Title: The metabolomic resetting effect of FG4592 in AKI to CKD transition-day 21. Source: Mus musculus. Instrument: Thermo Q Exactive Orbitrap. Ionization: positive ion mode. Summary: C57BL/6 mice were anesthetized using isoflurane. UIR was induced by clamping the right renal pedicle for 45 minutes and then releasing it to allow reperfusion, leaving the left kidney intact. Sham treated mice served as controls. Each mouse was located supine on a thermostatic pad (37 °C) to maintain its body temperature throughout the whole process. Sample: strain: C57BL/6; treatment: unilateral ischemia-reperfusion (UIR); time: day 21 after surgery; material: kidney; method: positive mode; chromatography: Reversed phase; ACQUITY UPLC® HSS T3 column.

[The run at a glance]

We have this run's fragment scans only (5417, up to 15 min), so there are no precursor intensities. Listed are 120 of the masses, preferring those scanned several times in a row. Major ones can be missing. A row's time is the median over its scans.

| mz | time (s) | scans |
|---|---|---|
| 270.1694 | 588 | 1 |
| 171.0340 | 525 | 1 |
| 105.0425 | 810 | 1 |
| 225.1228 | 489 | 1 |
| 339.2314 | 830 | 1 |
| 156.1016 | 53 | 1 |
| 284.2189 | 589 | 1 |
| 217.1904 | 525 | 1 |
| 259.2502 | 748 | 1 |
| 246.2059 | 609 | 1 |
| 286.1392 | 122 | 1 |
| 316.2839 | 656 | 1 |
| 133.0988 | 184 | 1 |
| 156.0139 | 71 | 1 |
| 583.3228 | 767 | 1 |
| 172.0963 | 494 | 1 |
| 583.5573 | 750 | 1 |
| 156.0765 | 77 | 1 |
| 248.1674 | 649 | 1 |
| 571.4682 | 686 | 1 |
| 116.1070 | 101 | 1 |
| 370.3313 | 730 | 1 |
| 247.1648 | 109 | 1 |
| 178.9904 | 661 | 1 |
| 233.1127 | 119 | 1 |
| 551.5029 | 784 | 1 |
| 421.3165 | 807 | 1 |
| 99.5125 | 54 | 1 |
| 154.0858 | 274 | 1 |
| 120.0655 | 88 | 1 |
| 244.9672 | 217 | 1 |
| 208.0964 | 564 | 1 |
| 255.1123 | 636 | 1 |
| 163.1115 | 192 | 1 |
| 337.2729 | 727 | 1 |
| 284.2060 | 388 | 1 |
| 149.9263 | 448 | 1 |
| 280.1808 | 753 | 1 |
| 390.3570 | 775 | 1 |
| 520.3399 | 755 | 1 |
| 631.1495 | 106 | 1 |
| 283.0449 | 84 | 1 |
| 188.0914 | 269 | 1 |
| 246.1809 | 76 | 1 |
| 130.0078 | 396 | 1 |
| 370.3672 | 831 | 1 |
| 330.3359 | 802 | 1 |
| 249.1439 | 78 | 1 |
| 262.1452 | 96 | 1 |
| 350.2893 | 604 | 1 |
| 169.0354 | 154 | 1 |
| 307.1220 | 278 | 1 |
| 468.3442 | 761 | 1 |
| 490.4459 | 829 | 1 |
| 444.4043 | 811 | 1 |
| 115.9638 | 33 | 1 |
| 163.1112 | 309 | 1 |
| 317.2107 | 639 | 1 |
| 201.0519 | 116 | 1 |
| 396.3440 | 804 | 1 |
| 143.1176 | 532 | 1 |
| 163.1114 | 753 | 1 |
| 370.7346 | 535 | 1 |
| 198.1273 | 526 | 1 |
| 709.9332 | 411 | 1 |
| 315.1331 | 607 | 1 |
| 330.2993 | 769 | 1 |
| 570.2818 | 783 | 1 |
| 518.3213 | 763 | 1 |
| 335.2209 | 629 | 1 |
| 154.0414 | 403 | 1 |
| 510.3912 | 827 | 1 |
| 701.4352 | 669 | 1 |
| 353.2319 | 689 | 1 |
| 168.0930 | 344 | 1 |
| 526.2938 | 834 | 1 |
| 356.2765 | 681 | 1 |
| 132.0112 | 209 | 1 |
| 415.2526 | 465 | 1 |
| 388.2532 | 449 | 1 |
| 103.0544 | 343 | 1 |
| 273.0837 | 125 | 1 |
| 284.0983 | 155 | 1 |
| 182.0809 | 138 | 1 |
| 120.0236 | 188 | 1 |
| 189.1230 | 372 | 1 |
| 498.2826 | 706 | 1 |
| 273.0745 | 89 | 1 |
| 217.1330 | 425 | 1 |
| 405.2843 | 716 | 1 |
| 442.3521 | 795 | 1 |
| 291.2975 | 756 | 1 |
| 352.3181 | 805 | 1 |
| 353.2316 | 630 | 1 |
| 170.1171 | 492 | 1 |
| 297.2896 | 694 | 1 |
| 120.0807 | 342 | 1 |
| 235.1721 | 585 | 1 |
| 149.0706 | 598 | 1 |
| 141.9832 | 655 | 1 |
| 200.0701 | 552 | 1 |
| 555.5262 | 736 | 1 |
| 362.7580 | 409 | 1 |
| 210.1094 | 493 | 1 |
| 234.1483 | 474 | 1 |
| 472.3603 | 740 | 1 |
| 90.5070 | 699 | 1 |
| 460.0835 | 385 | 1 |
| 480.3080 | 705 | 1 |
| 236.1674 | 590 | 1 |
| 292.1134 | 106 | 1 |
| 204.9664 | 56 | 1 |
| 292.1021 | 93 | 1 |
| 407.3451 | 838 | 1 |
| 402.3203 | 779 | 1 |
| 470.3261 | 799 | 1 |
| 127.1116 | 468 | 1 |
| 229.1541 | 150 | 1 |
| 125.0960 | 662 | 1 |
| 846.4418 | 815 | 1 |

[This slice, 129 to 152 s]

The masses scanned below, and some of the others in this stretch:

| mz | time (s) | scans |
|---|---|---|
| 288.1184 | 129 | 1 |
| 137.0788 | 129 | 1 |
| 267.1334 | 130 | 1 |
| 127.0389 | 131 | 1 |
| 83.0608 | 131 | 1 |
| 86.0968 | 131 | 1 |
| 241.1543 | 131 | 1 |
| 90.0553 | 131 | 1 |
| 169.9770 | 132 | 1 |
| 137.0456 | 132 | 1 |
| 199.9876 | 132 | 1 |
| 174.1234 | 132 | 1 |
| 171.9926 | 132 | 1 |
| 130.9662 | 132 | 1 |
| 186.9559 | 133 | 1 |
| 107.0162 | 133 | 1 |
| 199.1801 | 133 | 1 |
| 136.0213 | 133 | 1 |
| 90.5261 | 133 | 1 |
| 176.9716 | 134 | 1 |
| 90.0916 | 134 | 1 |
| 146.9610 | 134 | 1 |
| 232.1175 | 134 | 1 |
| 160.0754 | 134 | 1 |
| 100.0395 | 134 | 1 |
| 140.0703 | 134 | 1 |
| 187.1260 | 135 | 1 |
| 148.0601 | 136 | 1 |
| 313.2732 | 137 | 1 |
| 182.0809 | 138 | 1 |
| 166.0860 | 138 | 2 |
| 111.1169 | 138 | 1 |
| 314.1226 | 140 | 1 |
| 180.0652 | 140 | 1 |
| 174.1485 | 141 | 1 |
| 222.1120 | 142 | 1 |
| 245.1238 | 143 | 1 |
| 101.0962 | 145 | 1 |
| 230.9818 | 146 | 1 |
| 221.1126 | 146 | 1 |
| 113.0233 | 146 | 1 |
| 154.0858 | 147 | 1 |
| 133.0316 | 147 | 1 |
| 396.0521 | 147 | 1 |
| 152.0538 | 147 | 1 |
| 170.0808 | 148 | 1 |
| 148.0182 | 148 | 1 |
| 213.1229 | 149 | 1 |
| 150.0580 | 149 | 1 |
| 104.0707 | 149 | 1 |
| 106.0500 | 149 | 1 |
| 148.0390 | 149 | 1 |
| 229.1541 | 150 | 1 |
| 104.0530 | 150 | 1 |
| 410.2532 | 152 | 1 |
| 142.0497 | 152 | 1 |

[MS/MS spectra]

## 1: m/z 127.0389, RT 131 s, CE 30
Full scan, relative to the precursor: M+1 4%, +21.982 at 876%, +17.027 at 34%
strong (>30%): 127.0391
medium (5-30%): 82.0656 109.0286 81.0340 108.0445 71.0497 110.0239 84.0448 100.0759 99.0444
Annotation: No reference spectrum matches. No confident formula. Neutral losses: H2O to 109.0286, CO to 99.0444, CH2O2 to 81.0340. By mass alone: 109.0286 C6H5O2+, 99.0444 C5H7O2+, 81.0340 C5H5O+, 71.0497 C4H7O+.

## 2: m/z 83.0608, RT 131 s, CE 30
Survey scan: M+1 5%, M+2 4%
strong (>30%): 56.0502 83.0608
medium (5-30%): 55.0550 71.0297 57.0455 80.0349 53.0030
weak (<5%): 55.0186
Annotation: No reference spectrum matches. No confident formula. Neutral losses: HCN to 56.0502. By mass alone: 56.0502 C3H6N+.

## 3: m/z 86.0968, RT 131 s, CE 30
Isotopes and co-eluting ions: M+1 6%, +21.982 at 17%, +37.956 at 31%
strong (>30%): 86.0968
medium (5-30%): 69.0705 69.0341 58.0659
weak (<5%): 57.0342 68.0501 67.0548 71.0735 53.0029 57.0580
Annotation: Likely formula C5H11N ([M+H]+, ion C5H12N+).

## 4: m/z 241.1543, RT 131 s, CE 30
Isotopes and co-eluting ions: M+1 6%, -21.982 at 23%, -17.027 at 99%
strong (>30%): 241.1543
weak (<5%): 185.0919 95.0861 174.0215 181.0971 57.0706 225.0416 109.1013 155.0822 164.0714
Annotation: Ion formula probably C12H21N2O3+.
Chance of each structure for C12H20N2O3 [M+H]+:
1-(2,2-dimethyloxan-4-yl)-6-methylpiperazine-2,5-dione, CC1C(=O)NCC(=O)N1C1CCOC(C)(C)C1: 0.13
something else: 0.87
Fragment ions:
m/z 241.1543 C12H21N2O3+ precursor
m/z 185.0919 C8H13N2O3+ (loss of C4H8)
m/z 181.0971 C9H13N2O2+ (loss of C3H8O)
m/z 164.0714 C9H10NO2+
m/z 155.0822 C7H11N2O2+ (loss of C5H10O)
m/z 109.1013 C8H13+ (loss of C4H8N2O3)
m/z 95.0861 C7H11+ (loss of C5H10N2O3)
m/z 57.0706 C4H9+ (loss of C8H12N2O3)

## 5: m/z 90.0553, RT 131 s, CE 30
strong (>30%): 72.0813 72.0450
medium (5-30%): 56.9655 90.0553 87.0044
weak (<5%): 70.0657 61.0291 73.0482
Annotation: Likely formula C3H7NO2 ([M+H]+, ion C3H8NO2+). The spectrum may be mixed.

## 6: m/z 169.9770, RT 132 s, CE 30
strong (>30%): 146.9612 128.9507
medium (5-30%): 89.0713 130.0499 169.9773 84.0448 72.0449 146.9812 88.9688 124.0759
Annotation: Probably not a sample metabolite as such: iron adduct ion, FeC4H6N2O2+.

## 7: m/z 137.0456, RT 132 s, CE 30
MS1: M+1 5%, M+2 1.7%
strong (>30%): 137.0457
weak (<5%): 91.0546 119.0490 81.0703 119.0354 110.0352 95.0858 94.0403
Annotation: Ion formula C5H5N4O+; adduct and structure open.

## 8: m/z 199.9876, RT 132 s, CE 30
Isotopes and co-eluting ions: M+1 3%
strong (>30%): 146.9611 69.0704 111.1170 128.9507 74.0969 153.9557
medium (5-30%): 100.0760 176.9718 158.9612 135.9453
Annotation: Probably not a sample metabolite as such: iron adduct ion, FeC5H8N2O3+.

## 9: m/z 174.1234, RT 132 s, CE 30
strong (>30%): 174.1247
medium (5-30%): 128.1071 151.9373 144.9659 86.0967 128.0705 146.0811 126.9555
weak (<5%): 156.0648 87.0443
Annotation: Ion formula probably C7H16N3O2+. The spectrum may be mixed.

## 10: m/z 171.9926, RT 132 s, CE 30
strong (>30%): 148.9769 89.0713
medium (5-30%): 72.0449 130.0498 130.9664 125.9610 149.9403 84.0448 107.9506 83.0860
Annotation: Likely inorganic or metal-containing ion.

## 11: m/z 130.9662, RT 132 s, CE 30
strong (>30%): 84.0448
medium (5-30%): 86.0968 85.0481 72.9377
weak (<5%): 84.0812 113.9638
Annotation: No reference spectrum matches. No confident formula. The spectrum may be mixed.

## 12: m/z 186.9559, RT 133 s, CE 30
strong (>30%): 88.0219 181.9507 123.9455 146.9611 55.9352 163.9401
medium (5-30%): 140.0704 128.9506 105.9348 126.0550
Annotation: Probably not a sample metabolite as such: iron adduct ion, FeC4H5NO4+.

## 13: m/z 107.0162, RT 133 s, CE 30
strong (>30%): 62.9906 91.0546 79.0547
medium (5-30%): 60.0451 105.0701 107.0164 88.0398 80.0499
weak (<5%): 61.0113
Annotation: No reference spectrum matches. No confident formula. The spectrum may be mixed.

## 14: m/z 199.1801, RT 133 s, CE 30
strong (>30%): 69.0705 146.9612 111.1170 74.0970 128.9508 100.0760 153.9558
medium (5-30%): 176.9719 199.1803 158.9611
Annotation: Likely formula C11H22N2O ([M+H]+, ion C11H23N2O+). The spectrum may be mixed.

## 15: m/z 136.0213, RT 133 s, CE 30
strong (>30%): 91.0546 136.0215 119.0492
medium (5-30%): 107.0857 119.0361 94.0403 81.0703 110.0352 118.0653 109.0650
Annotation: Ion formula probably C7H6NS+. This spectrum alone may not be enough to confirm it. The spectrum may be mixed.

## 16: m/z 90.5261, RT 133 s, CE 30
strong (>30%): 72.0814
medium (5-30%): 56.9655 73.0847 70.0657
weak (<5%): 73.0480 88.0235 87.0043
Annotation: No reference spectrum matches. No confident formula. The spectrum may be mixed.

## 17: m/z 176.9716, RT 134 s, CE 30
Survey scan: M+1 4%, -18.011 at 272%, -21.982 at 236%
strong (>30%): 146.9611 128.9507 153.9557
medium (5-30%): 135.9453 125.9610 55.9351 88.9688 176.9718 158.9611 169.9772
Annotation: Likely inorganic or metal-containing ion.

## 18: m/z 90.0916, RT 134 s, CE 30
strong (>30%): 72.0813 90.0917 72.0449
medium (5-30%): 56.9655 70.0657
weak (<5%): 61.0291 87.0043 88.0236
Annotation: Tentatively Dimethylethanolamine, CN(C)CCO (C4H11NO, [M+H]+). The spectrum may be mixed.
Chance of each structure for C4H11NO [M+H]+:
Dimethylethanolamine, CN(C)CCO: 0.56
something else: 0.44
Fragment ions:
m/z 90.0917 C4H12NO+ precursor
m/z 72.0813 C4H10N+ (loss of H2O)

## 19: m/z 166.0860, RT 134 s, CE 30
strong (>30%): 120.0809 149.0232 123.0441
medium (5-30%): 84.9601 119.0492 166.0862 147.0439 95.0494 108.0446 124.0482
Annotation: [M+H]+ of C9H11NO2, probably Phenylalanine, NC(Cc1ccccc1)C(=O)O. The spectrum may be mixed.
Chance of each structure for C9H11NO2 [M+H]+:
Phenylalanine, NC(Cc1ccccc1)C(=O)O: 0.82
something else: 0.18
Fragment ions:
m/z 166.0862 C9H12NO2+ precursor
m/z 123.0441 C7H7O2+ (loss of C2H5N)
m/z 120.0809 C8H10N+ phenylalanine immonium
m/z 119.0492 C8H7O+ (loss of CH5NO)
m/z 108.0446 C6H6NO+ (loss of C3H6O)
m/z 95.0494 C6H7O+ (loss of C3H5NO)

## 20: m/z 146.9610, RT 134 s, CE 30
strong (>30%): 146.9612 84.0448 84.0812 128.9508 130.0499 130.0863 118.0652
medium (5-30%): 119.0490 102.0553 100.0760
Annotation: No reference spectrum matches. No confident formula. Neutral losses: H2O to 128.9508. The spectrum may be mixed.

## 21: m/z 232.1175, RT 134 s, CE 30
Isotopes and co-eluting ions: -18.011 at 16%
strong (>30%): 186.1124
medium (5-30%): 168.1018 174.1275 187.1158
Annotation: Likely formula C10H17NO5 ([M+H]+, ion C10H18NO5+). Class: Carboxylic acids and derivatives.
Fragment ions:
m/z 186.1124 C9H16NO3+ (loss of CH2O2)
m/z 168.1018 C9H14NO2+ (loss of CH2O2 + H2O)

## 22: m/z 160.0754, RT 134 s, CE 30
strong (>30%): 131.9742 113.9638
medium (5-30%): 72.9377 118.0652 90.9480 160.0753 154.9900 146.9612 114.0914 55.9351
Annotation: Ion formula probably C10H10NO+. A better scan would help confirm this. Some main peaks are unassigned, so the spectrum may be mixed. The spectrum may be mixed.

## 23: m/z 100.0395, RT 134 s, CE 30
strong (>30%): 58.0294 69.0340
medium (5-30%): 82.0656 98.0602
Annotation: Ion formula probably C4H6NO2+. The spectrum may be mixed.

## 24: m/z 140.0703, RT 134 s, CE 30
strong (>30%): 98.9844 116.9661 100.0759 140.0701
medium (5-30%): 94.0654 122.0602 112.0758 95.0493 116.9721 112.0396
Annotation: Ion formula C7H10NO2+; adduct and structure open. The spectrum may be mixed.

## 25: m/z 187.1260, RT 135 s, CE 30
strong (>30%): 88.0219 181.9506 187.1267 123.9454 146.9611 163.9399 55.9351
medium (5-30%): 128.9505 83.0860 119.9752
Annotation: Ion formula probably C9H19N2S+. This spectrum alone may not be enough to confirm it. Some main peaks are unassigned, so the spectrum may be mixed. The spectrum may be mixed.

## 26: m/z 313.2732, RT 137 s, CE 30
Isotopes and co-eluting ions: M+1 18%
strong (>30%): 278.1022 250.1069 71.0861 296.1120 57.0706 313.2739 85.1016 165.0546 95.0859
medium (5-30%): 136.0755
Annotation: Ion formula probably C19H37O3+.

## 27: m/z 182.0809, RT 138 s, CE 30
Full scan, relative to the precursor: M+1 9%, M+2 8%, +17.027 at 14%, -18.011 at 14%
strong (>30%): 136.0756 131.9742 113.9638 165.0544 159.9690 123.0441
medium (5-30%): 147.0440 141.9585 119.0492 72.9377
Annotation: C9H11NO3, seen as [M+H]+; assigned to Tyrosine, NC(Cc1ccc(O)cc1)C(=O)O. Class: Carboxylic acids and derivatives.
Chance of each structure for C9H11NO3 [M+H]+:
Tyrosine, NC(Cc1ccc(O)cc1)C(=O)O: 0.94
something else: 0.06
Fragment ions:
m/z 165.0544 C9H9O3+ (loss of NH3)
m/z 147.0440 C9H7O2+ (loss of H2O + NH3)
m/z 136.0756 C8H10NO+ tyrosine immonium
m/z 123.0441 C7H7O2+ (loss of C2H5NO)
m/z 119.0492 C8H7O+ (loss of CH5NO2)

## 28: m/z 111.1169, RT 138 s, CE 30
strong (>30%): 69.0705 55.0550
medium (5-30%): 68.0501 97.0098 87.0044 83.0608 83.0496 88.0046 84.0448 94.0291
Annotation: Ion formula C8H15+; adduct and structure open.
Fragment ions:
m/z 69.0705 C5H9+ (loss of C3H6)
m/z 55.0550 C4H7+ (loss of C4H8)

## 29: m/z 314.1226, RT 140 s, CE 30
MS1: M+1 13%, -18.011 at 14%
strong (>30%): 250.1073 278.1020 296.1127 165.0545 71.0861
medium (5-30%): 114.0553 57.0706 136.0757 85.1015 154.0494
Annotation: Likely formula C14H19NO7 ([M+H]+, ion C14H20NO7+). Class: Carboxylic acids and derivatives.
Chance of each structure for C14H19NO7 [M+H]+:
O=C(O)C(Cc1ccc(O)cc1)NCC1(O)OCC(O)C1O (in silico): 0.08
O=C(O)C(Cc1ccc(O)cc1)NCC(=O)C(O)C(O)CO (in silico): 0.04
something else: 0.88
Fragment ions:
m/z 296.1127 C14H18NO6+ (loss of H2O)
m/z 278.1020 C14H16NO5+ (loss of 2 H2O)
m/z 250.1073 C13H16NO4+ (loss of CH2O2 + H2O)
m/z 165.0545 C9H9O3+ (loss of C5H11NO4)
m/z 154.0494 C7H8NO3+ (loss of C7H12O4)
m/z 136.0757 C8H10NO+ (loss of C6H10O6)
m/z 114.0553 C5H8NO2+
m/z 85.1015 C6H13+
m/z 71.0861 C5H11+
m/z 57.0706 C4H9+

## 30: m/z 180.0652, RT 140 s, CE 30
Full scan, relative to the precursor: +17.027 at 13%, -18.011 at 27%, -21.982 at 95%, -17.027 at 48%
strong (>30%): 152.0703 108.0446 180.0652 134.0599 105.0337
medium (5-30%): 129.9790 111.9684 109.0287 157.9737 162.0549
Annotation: Likely formula C9H9NO3 ([M+H]+, ion C9H10NO3+).
Chance of each structure for C9H9NO3 [M+H]+:
Hippuric acid, O=C(O)CNC(=O)c1ccccc1: 0.10
CC1C(=O)OCc2ccc(C=O)n21: 0.10
N-(3,4-dihydroxyphenyl)prop-2-enamide, C=CC(=O)Nc1ccc(O)c(O)c1: 0.04
something else: 0.76
Fragment ions:
m/z 180.0652 C9H10NO3+ precursor
m/z 162.0549 C9H8NO2+ (loss of H2O)
m/z 152.0703 C8H10NO2+ (loss of CO)
m/z 134.0599 C8H8NO+ (loss of CH2O2)
m/z 109.0287 C6H5O2+ (loss of C3H5NO)
m/z 108.0446 C6H6NO+ (loss of C3H4O2)
m/z 105.0337 C7H5O+ (loss of C2H5NO2)

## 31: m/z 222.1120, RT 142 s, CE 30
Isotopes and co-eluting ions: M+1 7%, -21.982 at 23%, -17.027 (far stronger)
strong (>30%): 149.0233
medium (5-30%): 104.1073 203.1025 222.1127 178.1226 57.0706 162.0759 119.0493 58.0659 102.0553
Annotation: Ion formula C12H16NO3+; adduct and structure open. This ion alone may not settle the call.
Fragment ions:
m/z 222.1127 C12H16NO3+ precursor
m/z 178.1226 C11H16NO+ (loss of CO2)
m/z 149.0233 C8H5O3+ (loss of C4H11N)
m/z 119.0493 C8H7O+ (loss of C4H9NO2)
m/z 102.0553 C4H8NO2+ (loss of C8H8O)
m/z 58.0659 C3H8N+ (loss of C9H8O3)
m/z 57.0706 C4H9+ (loss of C8H7NO3)

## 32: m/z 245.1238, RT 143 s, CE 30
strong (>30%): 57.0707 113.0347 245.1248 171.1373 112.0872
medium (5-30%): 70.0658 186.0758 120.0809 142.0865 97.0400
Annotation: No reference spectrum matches. No confident formula. By mass alone: 142.0865 C7H12NO2+, 113.0347 C4H5N2O2+, 112.0872 C5H10N3+, 97.0400 C4H5N2O+, 70.0658 C4H8N+. Possible markers: 70.0658 (proline immonium). The spectrum may be mixed.

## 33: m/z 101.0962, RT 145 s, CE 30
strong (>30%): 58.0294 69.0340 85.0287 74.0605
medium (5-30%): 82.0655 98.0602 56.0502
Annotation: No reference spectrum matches. No confident formula. By mass alone: 56.0502 C3H6N+. The spectrum may be mixed.

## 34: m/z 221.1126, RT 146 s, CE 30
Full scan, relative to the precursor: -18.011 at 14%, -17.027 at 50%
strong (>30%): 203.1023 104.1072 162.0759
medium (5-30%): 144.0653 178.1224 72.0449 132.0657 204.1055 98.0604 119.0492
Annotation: Likely formula C8H16N2O5 ([M+H]+, ion C8H17N2O5+).
Chance of each structure for C8H16N2O5 [M+H]+:
5-amino-2-(2,3-dihydroxypropylamino)-5-oxopentanoic acid, NC(=O)CCC(NCC(O)CO)C(=O)O: 0.08
CC(NC(CCC(N)=O)C(=O)O)C(O)O: 0.06
something else: 0.86
Fragment ions:
m/z 203.1023 C8H15N2O4+ (loss of H2O)
m/z 162.0759 C6H12NO4+ (loss of C2H5NO)
m/z 144.0653 C6H10NO3+ (loss of C2H7NO2)
m/z 132.0657 C5H10NO3+ (loss of C3H7NO2)
m/z 104.1072 C5H14NO+ (loss of C3H3NO4)
m/z 98.0604 C5H8NO+ (loss of C3H9NO4)
m/z 72.0449 C3H6NO+ (loss of C5H11NO4)

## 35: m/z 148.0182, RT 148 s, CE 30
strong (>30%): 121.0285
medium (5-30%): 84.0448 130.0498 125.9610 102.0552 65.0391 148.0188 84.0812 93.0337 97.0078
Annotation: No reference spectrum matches. No confident formula. By mass alone: 84.0448 C4H6NO+, 65.0391 C5H5+. Possible markers: 84.0448 (glutamate or glutamine fragment). The spectrum may be mixed.

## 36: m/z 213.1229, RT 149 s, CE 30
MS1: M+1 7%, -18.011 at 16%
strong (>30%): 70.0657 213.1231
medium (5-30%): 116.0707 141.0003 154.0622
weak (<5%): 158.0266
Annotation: Likely formula C10H16N2O3 ([M+H]+, ion C10H17N2O3+).
Chance of each structure for C10H16N2O3 [M+H]+:
Pro-Pro, O=C(O)C1CCCN1C(=O)C1CCCN1: 0.24
1-(2-aminopent-4-enoyl)pyrrolidine-2-carboxylic acid, C=CCC(N)C(=O)N1CCCC1C(=O)O: 0.06
something else: 0.70
Fragment ions:
m/z 213.1231 C10H17N2O3+ precursor
m/z 116.0707 C5H10NO2+ (loss of C5H7NO)
m/z 70.0657 C4H8N+ (loss of C6H9NO3)

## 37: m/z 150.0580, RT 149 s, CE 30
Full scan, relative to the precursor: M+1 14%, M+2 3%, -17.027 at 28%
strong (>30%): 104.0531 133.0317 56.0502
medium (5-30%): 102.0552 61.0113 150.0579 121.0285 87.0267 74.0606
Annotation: Putatively Methionine (C5H11NO2S, [M+H]+): CSCCC(N)C(=O)O Regioisomers cannot be ruled out by MS2.
Fragment ions:
m/z 150.0579 C5H12NO2S+ precursor
m/z 133.0317 C5H9O2S+ (loss of NH3)
m/z 104.0531 C4H10NS+ (loss of CH2O2)
m/z 102.0552 C4H8NO2+ (loss of CH4S)
m/z 87.0267 C4H7S+ (loss of CH5NO2)
m/z 74.0606 C3H8NO+ (loss of C2H4OS)
m/z 61.0113 C2H5S+ (loss of C3H7NO2)
m/z 56.0502 C3H6N+ (loss of C2H6O2S)

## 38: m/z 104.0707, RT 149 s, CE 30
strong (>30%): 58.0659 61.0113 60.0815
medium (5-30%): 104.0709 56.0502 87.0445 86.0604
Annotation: Likely formula C4H9NO2 ([M+H]+, ion C4H10NO2+). Class: Carboxylic acids and derivatives.
Chance of each structure for C4H9NO2 [M+H]+:
2-aminobutyric acid, CCC(N)C(=O)O: 0.10
N-Ethylglycine, CCNCC(=O)O: 0.03
Dimethylglycine, CN(C)CC(=O)O: 0.03
something else: 0.84
Fragment ions:
m/z 104.0709 C4H10NO2+ precursor
m/z 87.0445 C4H7O2+ (loss of NH3)
m/z 86.0604 C4H8NO+ (loss of H2O)
m/z 60.0815 C3H10N+ (loss of CO2)
m/z 58.0659 C3H8N+ (loss of CH2O2)
m/z 56.0502 C3H6N+ (loss of CH4O2)

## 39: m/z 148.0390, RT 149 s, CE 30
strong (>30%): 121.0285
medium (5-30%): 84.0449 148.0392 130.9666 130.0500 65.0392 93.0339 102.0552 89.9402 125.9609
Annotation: Ion formula C8H6NO2+; adduct and structure open.
Fragment ions:
m/z 148.0392 C8H6NO2+ precursor
m/z 121.0285 C7H5O2+ (loss of HCN)
m/z 93.0339 C6H5O+ (loss of C2HNO)
m/z 65.0392 C5H5+ (loss of C3HNO2)

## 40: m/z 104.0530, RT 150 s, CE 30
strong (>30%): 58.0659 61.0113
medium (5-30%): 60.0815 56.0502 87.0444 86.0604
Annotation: Ion formula C4H10NS+; adduct and structure open. Possibly formed in the source.
Fragment ions:
m/z 61.0113 C2H5S+ (loss of C2H5N)
m/z 60.0815 C3H10N+ (loss of CS)
m/z 58.0659 C3H8N+ (loss of CH2S)
m/z 56.0502 C3H6N+ (loss of CH4S)

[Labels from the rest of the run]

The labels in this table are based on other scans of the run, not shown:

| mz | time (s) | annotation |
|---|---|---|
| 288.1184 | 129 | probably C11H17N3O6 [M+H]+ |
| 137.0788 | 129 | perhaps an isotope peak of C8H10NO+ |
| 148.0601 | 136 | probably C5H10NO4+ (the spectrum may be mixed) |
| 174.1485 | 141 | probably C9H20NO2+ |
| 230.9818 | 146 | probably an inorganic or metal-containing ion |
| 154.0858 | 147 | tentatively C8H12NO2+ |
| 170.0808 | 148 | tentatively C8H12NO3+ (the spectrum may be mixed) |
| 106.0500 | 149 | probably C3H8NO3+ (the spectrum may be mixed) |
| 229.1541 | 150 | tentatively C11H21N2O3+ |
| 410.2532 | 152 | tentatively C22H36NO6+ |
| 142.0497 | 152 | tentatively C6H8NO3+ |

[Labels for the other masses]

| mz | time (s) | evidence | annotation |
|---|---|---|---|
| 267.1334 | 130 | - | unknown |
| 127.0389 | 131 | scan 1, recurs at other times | unknown (perhaps background, or a peak's tail) |
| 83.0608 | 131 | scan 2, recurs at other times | unknown (perhaps background, or a peak's tail) |
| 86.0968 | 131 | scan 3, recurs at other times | probably C5H11N [M+H]+ (perhaps background, or a peak's tail) |
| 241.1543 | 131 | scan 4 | tentatively C12H21N2O3+ |
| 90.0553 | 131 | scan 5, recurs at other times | probably C3H7NO2 [M+H]+ (the spectrum may be mixed) (perhaps background, or a peak's tail) |
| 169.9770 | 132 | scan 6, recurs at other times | probably an iron adduct ion (perhaps background, or a peak's tail) |
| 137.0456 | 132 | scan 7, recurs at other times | probably C5H5N4O+ (perhaps background, or a peak's tail) |
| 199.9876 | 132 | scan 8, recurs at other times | probably an iron adduct ion (perhaps background, or a peak's tail) |
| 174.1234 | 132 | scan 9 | tentatively C7H16N3O2+ (the spectrum may be mixed) |
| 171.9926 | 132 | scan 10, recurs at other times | probably an inorganic or metal-containing ion (perhaps background, or a peak's tail) |
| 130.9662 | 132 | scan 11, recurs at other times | unknown (perhaps background, or a peak's tail) |
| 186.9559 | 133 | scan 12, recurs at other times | probably an iron adduct ion (perhaps background, or a peak's tail) |
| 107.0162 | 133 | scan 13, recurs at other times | unknown (perhaps background, or a peak's tail) |
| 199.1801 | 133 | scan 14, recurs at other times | probably C11H22N2O [M+H]+ (the spectrum may be mixed) (perhaps background, or a peak's tail) |
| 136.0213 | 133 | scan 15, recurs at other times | tentatively C7H6NS+ (the spectrum may be mixed) (perhaps background, or a peak's tail) |
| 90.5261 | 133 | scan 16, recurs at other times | unknown (perhaps background, or a peak's tail) |
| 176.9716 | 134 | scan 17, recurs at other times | probably an inorganic or metal-containing ion (perhaps background, or a peak's tail) |
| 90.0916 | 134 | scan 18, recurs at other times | tentatively Dimethylethanolamine, C4H11NO [M+H]+ (the spectrum may be mixed) (perhaps background, or a peak's tail) |
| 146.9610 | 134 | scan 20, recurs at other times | unknown (perhaps background, or a peak's tail) |
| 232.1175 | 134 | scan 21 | probably C10H17NO5 [M+H]+ |
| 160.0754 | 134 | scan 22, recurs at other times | tentatively C10H10NO+ (the spectrum may be mixed) (perhaps background, or a peak's tail) |
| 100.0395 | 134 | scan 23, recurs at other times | tentatively C4H6NO2+ (the spectrum may be mixed) (perhaps background, or a peak's tail) |
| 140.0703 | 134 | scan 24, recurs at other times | probably C7H10NO2+ (the spectrum may be mixed) (perhaps background, or a peak's tail) |
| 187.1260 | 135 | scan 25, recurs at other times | tentatively C9H19N2S+ (the spectrum may be mixed) (perhaps background, or a peak's tail) |
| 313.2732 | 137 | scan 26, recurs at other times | tentatively C19H37O3+ (perhaps background, or a peak's tail) |
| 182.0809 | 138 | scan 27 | Tyrosine, C9H11NO3 [M+H]+ |
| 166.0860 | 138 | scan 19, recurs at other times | likely Phenylalanine, C9H11NO2 [M+H]+ (the spectrum may be mixed) (perhaps background, or a peak's tail) |
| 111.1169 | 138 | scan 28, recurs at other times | C8H15+ (perhaps background, or a peak's tail) |
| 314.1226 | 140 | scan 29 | probably C14H19NO7 [M+H]+ |
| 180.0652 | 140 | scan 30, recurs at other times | probably C9H9NO3 [M+H]+ (perhaps background, or a peak's tail) |
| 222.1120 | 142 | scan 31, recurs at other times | probably C12H16NO3+ (perhaps background, or a peak's tail) |
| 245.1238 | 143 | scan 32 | unknown |
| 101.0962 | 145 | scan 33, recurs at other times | unknown (perhaps background, or a peak's tail) |
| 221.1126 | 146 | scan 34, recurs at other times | probably C8H16N2O5 [M+H]+ (perhaps background, or a peak's tail) |
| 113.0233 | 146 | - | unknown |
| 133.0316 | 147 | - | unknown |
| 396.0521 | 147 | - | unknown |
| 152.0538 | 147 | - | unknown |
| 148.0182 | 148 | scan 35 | unknown |
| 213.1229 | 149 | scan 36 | probably C10H16N2O3 [M+H]+ |
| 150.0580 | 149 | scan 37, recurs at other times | putatively Methionine, C5H11NO2S [M+H]+ (perhaps background, or a peak's tail) |
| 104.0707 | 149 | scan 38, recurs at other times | probably C4H9NO2 [M+H]+ (perhaps background, or a peak's tail) |
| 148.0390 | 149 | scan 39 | C8H6NO2+ |
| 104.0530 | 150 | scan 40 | C4H10NS+ |